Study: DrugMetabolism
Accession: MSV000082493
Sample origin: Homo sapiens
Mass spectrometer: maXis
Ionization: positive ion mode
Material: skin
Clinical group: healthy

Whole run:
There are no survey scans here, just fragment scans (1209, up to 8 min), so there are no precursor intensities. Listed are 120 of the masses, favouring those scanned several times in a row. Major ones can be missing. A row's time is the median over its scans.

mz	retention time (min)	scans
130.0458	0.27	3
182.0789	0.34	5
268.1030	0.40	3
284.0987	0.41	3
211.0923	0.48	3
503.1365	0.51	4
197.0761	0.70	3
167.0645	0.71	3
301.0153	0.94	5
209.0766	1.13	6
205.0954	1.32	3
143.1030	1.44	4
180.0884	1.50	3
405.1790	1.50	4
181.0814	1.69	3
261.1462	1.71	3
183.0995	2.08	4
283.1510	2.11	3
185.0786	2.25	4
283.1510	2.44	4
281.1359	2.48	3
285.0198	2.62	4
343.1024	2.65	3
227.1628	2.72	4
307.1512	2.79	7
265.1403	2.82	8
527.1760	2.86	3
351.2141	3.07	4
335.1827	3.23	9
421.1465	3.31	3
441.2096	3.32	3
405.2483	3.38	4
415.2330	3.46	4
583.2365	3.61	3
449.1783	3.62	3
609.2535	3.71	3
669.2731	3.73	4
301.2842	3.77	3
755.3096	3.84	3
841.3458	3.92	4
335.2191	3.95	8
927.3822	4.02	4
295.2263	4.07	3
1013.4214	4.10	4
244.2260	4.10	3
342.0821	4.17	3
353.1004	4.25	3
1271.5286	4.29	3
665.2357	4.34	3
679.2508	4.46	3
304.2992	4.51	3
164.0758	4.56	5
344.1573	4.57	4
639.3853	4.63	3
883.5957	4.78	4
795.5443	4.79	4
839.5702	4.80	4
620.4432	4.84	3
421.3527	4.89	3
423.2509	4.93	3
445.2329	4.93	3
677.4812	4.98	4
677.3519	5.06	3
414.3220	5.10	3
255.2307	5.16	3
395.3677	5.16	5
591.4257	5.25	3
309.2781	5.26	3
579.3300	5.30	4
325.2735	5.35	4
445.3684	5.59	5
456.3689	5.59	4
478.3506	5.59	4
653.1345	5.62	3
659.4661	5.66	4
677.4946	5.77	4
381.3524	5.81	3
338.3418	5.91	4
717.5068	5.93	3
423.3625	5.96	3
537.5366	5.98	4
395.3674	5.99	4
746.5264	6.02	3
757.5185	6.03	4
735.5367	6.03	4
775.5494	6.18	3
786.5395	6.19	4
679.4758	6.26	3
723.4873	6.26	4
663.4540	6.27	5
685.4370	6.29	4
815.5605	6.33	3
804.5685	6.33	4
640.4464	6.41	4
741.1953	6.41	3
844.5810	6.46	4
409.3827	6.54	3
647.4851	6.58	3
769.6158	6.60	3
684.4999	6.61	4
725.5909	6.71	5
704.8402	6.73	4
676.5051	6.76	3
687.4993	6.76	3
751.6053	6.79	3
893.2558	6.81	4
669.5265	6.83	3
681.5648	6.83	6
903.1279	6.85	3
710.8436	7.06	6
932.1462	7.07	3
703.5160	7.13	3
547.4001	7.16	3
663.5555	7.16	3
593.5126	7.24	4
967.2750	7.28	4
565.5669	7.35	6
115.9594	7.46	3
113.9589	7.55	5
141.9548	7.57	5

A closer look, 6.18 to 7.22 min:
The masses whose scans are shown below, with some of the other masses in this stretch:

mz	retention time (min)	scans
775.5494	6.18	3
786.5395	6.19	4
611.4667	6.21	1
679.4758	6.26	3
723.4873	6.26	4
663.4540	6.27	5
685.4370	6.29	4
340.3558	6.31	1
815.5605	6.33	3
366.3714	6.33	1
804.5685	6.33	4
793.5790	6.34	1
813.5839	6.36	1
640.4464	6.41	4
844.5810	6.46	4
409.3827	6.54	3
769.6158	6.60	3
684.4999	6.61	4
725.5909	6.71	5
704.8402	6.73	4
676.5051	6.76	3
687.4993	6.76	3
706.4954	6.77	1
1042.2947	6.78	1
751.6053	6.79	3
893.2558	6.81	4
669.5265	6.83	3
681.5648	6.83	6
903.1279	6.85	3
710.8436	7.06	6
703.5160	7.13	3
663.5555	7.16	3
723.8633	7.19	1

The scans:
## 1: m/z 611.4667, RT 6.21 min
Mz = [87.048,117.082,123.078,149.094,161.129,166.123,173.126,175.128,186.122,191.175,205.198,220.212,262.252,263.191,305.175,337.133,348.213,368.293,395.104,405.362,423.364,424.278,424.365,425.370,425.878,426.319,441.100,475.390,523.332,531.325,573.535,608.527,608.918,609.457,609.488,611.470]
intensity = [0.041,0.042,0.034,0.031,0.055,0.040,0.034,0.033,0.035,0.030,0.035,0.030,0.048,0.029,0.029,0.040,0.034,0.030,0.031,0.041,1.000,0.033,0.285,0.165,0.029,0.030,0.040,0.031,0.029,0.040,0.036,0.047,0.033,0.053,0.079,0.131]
Ion C39H63O5+, likely [M+H]+ of C39H62O5; structure open. This scan alone may not settle the call.
Fragment ions: 423.364 C30H47O+; 611.470 precursor

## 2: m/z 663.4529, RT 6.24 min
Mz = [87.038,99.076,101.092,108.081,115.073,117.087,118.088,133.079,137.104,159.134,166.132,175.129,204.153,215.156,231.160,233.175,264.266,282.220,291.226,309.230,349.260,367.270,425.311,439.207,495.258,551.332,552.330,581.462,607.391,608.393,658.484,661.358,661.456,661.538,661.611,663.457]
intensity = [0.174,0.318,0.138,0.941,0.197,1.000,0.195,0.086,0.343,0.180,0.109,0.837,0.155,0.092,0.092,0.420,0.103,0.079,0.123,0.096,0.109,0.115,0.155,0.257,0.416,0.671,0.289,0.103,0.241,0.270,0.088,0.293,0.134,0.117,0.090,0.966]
Ion formula C42H64O4P+; adduct and structure open. This scan alone may not settle the call. Much of the strong signal is not assigned to this ion.

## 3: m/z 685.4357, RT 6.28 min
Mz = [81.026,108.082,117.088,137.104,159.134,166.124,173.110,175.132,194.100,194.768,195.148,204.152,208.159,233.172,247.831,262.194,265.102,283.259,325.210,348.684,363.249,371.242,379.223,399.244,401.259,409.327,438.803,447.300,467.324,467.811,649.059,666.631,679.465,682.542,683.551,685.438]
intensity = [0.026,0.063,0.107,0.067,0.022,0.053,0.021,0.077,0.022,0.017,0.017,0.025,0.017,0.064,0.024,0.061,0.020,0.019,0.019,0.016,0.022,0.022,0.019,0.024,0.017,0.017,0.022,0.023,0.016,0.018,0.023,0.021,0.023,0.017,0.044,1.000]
Ion formula C42H63NaO4P+; adduct and structure open. Another ion of the same compound would help confirm this.

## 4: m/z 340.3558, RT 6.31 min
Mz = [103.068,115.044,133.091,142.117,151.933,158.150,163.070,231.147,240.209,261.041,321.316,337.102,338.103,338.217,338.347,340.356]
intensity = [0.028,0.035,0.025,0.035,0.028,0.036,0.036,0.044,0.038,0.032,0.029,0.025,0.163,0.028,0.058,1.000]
Ion formula probably C22H46NO+. This scan alone may not settle the call.

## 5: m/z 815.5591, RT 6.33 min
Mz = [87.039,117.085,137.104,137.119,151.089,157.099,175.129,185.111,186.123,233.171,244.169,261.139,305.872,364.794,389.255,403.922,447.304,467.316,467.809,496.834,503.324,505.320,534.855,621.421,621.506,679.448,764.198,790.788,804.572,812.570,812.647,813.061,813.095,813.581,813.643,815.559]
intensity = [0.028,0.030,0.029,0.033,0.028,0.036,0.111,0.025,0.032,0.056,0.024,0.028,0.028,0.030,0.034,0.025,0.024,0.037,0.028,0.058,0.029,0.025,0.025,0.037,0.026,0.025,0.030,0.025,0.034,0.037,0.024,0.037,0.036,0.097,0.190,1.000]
Ion formula probably C46H81NaO8P+. Another ion of the same compound would help confirm this.

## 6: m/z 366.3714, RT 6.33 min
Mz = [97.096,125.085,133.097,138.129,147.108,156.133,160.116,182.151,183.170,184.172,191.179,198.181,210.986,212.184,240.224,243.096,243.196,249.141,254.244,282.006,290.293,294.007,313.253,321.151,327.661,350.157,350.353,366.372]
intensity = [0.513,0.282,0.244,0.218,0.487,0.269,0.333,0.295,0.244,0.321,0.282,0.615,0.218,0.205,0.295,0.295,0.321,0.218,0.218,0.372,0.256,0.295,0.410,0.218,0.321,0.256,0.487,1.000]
Ion formula probably C24H48NO+. This scan alone may not settle the call.

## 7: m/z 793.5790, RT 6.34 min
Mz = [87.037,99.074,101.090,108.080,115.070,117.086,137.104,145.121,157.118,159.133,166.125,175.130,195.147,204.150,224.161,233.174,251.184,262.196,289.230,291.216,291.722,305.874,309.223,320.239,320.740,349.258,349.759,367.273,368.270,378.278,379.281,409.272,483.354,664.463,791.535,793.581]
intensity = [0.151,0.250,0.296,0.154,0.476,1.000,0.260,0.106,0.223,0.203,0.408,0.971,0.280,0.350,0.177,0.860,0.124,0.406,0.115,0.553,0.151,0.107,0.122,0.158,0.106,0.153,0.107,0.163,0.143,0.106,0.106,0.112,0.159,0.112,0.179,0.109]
Ion formula probably C44H83NaO8P+. Another ion of the same compound would help confirm this. Much of the strong signal is not assigned to this ion.

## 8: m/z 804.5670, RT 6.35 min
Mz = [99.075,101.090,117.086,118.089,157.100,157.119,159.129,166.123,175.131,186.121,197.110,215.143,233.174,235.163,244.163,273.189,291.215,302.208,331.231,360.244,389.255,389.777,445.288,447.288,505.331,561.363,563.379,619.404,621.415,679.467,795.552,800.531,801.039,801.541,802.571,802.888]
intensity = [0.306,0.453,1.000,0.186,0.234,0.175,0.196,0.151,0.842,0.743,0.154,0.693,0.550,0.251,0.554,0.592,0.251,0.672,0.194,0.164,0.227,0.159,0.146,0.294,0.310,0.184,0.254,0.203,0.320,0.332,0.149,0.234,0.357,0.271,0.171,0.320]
Ion formula probably C45H79N3O7P+. Another ion of the same compound would help confirm this.
Fragment ions: 157.100 C12H13+; 166.123 C10H16NO+; 175.131 C9H19O3+; 186.121 C8H16N3O2+; 215.143 C15H19O+; 233.174 C12H25O4+; 235.163 C10H23N2O4+; 244.163 C11H22N3O3+; 505.331 C26H50O7P+; 619.404 C36H60O6P+; 679.467 C39H68O7P+

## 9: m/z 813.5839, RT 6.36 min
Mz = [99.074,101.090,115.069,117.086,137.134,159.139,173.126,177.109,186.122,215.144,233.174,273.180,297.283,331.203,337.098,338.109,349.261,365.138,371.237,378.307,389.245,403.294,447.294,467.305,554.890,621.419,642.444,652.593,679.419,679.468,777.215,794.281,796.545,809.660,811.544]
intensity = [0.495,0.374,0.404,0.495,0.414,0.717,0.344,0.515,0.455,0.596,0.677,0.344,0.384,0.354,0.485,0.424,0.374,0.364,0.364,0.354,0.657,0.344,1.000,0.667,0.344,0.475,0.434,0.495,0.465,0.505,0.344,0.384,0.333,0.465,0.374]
Ion formula probably C47H83NaO7P+. Another ion of the same compound would help confirm this.

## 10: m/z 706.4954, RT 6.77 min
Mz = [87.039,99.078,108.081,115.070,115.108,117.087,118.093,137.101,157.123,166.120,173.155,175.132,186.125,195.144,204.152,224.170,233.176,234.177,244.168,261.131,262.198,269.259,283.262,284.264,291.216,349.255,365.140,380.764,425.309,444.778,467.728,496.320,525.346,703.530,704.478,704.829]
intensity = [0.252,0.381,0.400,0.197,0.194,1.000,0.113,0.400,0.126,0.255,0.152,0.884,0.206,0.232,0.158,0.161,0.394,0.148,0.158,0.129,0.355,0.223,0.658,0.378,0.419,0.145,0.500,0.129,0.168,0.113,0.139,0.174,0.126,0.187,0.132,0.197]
Small ions: 173.155 C10H21O2+, 157.123 C9H17O2+, 108.081 C7H10N+.

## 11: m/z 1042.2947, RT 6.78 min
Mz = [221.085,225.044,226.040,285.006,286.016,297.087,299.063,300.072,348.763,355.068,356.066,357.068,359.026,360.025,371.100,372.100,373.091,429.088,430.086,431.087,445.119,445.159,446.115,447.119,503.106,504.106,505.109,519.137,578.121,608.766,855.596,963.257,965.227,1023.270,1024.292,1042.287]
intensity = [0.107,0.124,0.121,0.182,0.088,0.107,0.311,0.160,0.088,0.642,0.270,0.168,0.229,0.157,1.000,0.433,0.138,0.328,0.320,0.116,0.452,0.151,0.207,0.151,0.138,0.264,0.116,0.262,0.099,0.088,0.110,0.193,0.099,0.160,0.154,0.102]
Reads as siloxane background ion. This scan alone may not settle the call.

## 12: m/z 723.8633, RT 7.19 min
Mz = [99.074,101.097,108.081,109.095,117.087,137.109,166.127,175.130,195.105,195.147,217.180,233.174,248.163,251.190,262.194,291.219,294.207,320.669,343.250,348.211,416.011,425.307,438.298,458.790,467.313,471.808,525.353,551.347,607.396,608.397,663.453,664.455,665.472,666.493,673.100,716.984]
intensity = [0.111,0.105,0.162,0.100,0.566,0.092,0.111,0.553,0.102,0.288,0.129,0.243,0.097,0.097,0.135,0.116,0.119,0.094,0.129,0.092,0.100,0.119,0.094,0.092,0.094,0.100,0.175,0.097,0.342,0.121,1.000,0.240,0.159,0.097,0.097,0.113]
Small ions: 108.081 C7H10N+, 101.097 C6H13O+.

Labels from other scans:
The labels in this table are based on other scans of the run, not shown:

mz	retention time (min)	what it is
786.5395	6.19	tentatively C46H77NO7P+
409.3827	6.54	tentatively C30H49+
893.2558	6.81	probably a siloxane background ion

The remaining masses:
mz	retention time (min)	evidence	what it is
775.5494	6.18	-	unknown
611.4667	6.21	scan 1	probably C39H62O5 [M+H]+
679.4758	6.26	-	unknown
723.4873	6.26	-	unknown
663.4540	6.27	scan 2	probably C42H64O4P+ (the spectrum may be mixed)
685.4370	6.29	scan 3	probably C42H63NaO4P+
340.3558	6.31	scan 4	tentatively C22H46NO+
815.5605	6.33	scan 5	tentatively C46H81NaO8P+
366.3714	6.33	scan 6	tentatively C24H48NO+
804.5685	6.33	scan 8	tentatively C45H79N3O7P+
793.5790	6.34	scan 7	tentatively C44H83NaO8P+ (the spectrum may be mixed)
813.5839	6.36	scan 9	tentatively C47H83NaO7P+
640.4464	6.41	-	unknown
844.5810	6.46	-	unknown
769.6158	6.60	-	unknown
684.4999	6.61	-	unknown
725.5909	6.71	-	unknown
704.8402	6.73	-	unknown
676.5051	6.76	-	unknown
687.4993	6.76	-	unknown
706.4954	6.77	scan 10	unknown
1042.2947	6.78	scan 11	probably a siloxane background ion
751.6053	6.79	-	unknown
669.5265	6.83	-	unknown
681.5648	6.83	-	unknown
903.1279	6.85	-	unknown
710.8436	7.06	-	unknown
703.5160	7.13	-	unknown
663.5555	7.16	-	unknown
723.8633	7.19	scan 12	unknown